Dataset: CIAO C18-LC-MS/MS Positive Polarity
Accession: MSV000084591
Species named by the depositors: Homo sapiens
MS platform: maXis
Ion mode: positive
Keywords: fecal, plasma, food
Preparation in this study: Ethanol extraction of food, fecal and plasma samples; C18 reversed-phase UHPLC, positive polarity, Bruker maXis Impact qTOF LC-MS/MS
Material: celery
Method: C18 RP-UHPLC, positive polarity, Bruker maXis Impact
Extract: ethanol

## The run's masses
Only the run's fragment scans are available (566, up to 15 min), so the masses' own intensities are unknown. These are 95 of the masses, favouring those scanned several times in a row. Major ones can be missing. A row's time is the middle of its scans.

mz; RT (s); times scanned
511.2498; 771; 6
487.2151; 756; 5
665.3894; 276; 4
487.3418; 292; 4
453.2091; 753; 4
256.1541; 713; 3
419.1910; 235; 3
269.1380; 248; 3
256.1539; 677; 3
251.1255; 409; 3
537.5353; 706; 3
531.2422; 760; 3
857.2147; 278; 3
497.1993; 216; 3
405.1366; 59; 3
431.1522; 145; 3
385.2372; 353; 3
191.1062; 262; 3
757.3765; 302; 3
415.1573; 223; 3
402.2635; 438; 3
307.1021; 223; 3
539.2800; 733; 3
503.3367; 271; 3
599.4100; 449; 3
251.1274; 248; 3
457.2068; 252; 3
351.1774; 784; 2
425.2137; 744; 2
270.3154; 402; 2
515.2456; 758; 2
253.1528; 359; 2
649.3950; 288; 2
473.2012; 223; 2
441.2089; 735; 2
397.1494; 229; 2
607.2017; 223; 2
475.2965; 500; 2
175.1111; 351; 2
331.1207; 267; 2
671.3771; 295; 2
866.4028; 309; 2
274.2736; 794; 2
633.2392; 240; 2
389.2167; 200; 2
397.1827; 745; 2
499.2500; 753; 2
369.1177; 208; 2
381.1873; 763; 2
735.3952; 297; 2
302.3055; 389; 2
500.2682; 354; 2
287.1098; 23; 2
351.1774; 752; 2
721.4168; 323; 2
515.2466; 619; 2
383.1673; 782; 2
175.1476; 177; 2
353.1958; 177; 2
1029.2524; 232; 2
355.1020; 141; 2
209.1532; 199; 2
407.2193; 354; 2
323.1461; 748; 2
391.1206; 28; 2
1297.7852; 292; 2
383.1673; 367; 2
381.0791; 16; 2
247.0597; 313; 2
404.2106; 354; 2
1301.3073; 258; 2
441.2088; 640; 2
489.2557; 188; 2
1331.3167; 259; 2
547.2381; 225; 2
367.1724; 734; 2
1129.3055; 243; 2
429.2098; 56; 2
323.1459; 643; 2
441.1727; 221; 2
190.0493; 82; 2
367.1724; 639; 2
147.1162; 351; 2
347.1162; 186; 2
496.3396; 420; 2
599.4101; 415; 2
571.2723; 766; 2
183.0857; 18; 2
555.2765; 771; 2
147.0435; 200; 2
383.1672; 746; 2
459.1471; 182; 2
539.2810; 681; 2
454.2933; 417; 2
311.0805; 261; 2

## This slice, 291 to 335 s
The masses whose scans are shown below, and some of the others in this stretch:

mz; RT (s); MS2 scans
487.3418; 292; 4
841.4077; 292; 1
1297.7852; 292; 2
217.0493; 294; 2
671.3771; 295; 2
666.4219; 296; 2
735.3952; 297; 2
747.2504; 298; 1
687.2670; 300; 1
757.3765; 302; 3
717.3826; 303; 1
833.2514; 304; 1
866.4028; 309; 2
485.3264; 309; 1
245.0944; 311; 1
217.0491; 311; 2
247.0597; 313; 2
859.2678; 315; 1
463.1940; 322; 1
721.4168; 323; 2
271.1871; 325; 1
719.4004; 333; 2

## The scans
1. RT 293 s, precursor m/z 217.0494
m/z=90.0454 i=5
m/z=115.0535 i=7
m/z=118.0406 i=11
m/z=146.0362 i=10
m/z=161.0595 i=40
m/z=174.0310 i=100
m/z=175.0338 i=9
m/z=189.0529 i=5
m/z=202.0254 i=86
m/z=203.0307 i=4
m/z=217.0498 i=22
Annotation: Likely Bergapten, COc1c2ccoc2cc2oc(=O)ccc12 or a close isomer (C12H8O4, [M+H]+). Confidence 0.72. Class: Coumarins and derivatives.
Candidates for C12H8O4 [M+H]+, with the chance of each: Bergapten, COc1c2ccoc2cc2oc(=O)ccc12 45%; methoxsalen, COc1c2occc2cc2ccc(=O)oc12 6%; 4-methoxyfuro[2,3-f]chromen-7-one, COc1cc2oc(=O)ccc2c2occc12 6%; none of these 43%

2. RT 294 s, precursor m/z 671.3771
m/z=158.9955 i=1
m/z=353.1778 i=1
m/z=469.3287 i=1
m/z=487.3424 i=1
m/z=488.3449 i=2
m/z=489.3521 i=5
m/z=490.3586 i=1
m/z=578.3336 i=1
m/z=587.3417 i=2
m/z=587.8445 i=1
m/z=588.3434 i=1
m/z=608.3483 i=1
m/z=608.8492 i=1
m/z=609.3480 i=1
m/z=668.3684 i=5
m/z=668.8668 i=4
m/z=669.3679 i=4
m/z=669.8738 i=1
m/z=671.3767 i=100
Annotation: Composition C36H56NaO10+; not identified further. A better scan would help confirm this.

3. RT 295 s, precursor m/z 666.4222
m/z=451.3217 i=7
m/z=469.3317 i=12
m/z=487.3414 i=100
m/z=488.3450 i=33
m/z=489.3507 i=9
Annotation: Tentative composition C36H60NO10+. This ion alone may not settle the call. Confidence 0.77.

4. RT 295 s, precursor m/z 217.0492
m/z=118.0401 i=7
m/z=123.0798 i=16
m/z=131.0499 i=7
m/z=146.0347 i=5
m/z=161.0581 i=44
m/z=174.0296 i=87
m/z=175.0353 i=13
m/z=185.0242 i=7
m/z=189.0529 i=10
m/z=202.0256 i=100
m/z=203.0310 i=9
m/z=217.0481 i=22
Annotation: Tentatively Bergapten, COc1c2ccoc2cc2oc(=O)ccc12 or a related isomer (C12H8O4, [M+H]+). This spectrum alone may not be enough to confirm it. Confidence 0.51.
Candidates for C12H8O4 [M+H]+, with the chance of each: Bergapten, COc1c2ccoc2cc2oc(=O)ccc12 33%; methoxsalen, COc1c2occc2cc2ccc(=O)oc12 4%; 4-methoxyfuro[2,3-f]chromen-7-one, COc1cc2oc(=O)ccc2c2occc12 4%; none of these 59%

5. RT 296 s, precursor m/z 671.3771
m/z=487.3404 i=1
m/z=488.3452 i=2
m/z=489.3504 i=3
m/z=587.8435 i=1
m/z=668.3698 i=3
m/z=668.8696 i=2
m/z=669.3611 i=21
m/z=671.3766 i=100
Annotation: Ion C36H56NaO10+, likely [M+Na]+ of C36H56O10; structure open.

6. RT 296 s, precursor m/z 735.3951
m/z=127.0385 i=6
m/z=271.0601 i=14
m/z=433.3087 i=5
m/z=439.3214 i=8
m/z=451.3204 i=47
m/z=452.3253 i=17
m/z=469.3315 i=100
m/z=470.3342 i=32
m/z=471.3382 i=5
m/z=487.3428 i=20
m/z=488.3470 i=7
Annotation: Peaks explained: 469.3315 C30H45O4+, 451.3204 C30H43O3+, 271.0601 C15H11O5+. Ion C39H59O13+, likely [M+H]+ of C39H58O13; structure open. Confidence 0.90. Class: Prenol lipids.
Candidates for C39H58O13 [M+H]+, with the chance of each: CC1(C(=O)O)CCC2(C)CCC3(C)C(=CC(=O)C4C5(C)CCC(OC6OC(COC(=O)CC(=O)O)C(O)C(O)C6O)C(C)(CO)C5CCC43C)C2C1 (in silico) 14%; none of these 86%

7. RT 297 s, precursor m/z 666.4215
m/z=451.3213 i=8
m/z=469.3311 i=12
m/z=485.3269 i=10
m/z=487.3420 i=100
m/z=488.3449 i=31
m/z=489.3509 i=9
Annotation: Elutes with scan 5, and the two masses fit one molecule, C36H56O10, as [M+Na]+ there and [M+NH4]+ here. The ion is then C36H60NO10+.

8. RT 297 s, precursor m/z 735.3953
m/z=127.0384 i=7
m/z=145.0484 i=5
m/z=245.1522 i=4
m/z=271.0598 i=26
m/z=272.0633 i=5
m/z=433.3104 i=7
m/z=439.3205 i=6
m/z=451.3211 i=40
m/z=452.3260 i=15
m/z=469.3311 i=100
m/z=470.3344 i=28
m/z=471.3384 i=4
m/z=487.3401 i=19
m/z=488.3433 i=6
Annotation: Fragments: 469.3311 C30H45O4+, 451.3211 C30H43O3+, 271.0598 C15H11O5+. Ion C39H59O13+, likely [M+H]+ of C39H58O13; structure open. Confidence 0.89.
Candidates for C39H58O13 [M+H]+, with the chance of each: CC1(C(=O)O)CCC2(C)CCC3(C)C(=CC(=O)C4C5(C)CCC(OC6OC(COC(=O)CC(=O)O)C(O)C(O)C6O)C(C)(CO)C5CCC43C)C2C1 (in silico) 14%; none of these 86%

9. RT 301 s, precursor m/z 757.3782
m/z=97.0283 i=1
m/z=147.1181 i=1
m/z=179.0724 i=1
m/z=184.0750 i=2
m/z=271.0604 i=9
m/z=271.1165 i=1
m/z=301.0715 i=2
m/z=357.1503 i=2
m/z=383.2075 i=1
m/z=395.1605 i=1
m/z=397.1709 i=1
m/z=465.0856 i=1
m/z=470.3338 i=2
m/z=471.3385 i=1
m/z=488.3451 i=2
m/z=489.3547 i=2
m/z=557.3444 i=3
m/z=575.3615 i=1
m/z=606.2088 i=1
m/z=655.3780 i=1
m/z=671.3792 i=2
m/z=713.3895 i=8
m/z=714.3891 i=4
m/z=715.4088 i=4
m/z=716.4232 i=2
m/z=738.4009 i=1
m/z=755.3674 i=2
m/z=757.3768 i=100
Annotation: Mass differences fit CO2 to 713.3895, C3H2O3 to 671.3792. Tentative composition C39H58NaO13+. This ion alone may not settle the call.

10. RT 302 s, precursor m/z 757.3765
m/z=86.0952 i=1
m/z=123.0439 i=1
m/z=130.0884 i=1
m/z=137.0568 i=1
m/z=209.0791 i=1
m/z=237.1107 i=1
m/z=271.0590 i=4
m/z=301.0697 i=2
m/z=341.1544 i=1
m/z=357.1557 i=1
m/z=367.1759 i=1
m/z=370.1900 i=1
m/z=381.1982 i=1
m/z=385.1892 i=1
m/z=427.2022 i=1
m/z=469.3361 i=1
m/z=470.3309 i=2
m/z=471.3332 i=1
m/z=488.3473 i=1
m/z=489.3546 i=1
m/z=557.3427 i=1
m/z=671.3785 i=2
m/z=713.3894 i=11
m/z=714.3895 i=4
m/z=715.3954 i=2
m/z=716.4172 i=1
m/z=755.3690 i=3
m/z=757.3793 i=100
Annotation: Low-mass fragments fit 123.0439 C7H7O2+. No confident formula. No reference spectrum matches.

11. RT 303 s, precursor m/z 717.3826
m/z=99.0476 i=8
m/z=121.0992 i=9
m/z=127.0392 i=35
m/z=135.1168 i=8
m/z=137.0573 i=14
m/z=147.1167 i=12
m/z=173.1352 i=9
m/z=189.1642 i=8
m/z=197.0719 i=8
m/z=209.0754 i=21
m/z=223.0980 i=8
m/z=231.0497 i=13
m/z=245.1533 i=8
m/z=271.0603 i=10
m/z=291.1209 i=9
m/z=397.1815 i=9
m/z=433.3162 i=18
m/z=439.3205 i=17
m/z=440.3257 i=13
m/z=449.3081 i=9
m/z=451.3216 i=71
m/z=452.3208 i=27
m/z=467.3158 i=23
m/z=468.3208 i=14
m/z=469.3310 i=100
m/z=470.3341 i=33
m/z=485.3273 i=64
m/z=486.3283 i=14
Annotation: Low-mass fragments fit 147.1167 C11H15+, 135.1168 C10H15+, 127.0392 C6H7O3+. No confident formula. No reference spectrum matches.

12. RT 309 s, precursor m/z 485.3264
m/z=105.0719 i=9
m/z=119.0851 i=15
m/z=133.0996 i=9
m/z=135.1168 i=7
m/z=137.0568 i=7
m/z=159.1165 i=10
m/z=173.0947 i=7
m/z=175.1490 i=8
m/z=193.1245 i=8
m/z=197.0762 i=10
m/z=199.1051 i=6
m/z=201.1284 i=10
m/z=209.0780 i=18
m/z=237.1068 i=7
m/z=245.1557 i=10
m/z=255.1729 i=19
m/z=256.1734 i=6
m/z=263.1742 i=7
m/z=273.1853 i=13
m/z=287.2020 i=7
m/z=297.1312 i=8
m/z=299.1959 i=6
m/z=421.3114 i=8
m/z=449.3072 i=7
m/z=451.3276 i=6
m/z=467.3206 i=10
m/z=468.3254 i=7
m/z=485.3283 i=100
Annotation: Mass differences fit CH2O2 + H2O to 421.3114. Low-mass fragments fit 159.1165 C12H15+, 135.1168 C10H15+, 119.0851 C9H11+. No confident formula. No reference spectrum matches.

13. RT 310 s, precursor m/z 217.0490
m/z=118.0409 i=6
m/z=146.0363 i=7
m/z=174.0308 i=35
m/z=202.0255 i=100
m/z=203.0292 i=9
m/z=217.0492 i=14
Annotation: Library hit: Bergapten; C12H8O4; [M+H]+; COc1c2ccoc2cc2oc(=O)ccc12. Could also be Isobergaptene (COc1cc2occc2c2oc(=O)ccc12).

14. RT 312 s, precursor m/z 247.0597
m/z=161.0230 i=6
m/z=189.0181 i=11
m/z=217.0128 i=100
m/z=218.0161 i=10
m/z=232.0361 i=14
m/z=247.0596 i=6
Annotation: Isopimpinellin, C13H10O5, [M+H]+, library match (level 2). SMILES o1ccc2c(OC)c3ccc(=O)oc3c(OC)c12

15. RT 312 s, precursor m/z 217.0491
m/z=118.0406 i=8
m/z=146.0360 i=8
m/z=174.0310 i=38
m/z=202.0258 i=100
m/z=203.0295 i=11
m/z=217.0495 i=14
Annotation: Likely Bergapten, COc1c2ccoc2cc2oc(=O)ccc12 or a close isomer (C12H8O4, [M+H]+). Confidence 0.75.
Candidates for C12H8O4 [M+H]+, with the chance of each: Bergapten, COc1c2ccoc2cc2oc(=O)ccc12 46%; methoxsalen, COc1c2occc2cc2ccc(=O)oc12 6%; 4-methoxyfuro[2,3-f]chromen-7-one, COc1cc2oc(=O)ccc2c2occc12 6%; none of these 42%

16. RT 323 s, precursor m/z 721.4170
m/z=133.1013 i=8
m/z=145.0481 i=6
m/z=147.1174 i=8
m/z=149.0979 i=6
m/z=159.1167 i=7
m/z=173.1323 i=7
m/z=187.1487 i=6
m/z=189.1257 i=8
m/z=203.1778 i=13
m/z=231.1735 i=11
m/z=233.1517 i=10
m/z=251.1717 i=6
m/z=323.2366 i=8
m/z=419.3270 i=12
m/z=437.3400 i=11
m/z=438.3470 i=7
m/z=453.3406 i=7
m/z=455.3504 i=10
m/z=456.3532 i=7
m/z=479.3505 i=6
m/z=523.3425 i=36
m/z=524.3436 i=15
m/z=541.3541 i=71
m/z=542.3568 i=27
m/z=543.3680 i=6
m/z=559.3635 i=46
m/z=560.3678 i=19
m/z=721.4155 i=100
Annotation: Mass differences fit C6H10O5 to 559.3635, C6H12O6 to 541.3541. Low-mass fragments fit 173.1323 C13H17+, 159.1167 C12H15+, 133.1013 C10H13+. No confident formula. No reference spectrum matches.

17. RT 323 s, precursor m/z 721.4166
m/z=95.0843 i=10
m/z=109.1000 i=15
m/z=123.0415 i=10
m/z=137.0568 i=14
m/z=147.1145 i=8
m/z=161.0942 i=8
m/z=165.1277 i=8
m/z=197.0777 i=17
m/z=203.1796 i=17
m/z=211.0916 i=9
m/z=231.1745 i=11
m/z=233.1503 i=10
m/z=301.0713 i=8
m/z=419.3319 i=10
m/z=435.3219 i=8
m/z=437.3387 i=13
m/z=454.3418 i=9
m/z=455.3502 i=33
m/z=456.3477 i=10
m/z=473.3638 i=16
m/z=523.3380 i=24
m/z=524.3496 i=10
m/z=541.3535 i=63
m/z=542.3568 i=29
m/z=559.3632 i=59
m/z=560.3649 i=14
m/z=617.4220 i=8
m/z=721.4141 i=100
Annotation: Mass differences fit C6H10O5 to 559.3632, C6H12O6 to 541.3535. No confident formula. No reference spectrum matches.

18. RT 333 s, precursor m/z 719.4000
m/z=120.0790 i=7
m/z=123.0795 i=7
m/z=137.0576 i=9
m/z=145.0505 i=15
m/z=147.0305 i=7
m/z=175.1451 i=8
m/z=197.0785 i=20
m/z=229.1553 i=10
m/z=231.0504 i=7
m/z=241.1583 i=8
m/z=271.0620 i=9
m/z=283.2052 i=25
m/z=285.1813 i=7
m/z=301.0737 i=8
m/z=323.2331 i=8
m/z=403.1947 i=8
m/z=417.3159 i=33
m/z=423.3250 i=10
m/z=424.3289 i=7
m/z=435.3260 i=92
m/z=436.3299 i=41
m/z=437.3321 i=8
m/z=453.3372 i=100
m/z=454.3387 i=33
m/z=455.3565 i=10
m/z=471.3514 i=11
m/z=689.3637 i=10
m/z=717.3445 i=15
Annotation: Tentative composition C39H59O12+.

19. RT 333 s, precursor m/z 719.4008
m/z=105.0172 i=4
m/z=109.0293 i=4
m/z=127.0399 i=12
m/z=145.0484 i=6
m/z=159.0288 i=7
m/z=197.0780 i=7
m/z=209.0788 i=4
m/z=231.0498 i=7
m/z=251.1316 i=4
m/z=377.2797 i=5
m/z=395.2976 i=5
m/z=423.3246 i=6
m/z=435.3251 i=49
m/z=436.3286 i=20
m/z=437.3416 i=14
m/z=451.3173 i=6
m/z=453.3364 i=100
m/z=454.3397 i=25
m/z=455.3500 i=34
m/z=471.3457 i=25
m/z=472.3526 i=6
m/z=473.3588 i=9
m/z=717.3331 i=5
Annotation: Tentative composition C39H59O12+. Confidence 0.81.

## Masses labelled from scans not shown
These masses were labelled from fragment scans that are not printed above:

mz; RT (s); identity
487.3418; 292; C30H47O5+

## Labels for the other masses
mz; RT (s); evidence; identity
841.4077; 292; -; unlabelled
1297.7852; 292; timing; probably [2M+H]+ of the molecule that gives 666.4219 (C36H56O10)
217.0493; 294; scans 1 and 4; likely Bergapten or an isomer, C12H8O4 [M+H]+
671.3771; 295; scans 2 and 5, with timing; probably [M+Na]+ of the molecule that gives 666.4219 (C36H56O10)
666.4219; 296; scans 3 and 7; probably C36H56O10 [M+NH4]+
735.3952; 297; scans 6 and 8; probably C39H58O13 [M+H]+
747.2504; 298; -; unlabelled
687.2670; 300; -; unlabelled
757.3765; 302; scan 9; tentatively C39H58NaO13+
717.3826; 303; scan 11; unlabelled
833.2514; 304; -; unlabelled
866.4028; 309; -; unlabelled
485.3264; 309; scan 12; unlabelled
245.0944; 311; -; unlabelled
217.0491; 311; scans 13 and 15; putatively Bergapten or an isomer, C12H8O4 [M+H]+
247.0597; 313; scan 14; putatively Isopimpinellin, C13H10O5 [M+H]+
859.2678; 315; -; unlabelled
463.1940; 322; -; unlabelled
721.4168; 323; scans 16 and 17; unlabelled
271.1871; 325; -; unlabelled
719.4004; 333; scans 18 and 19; tentatively C39H59O12+

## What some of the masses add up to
- At 296 s, 3 masses probably come from one molecule, C36H56O10: 666.4219 [M+NH4]+, 671.3771 [M+Na]+ and 1297.7852 [2M+H]+.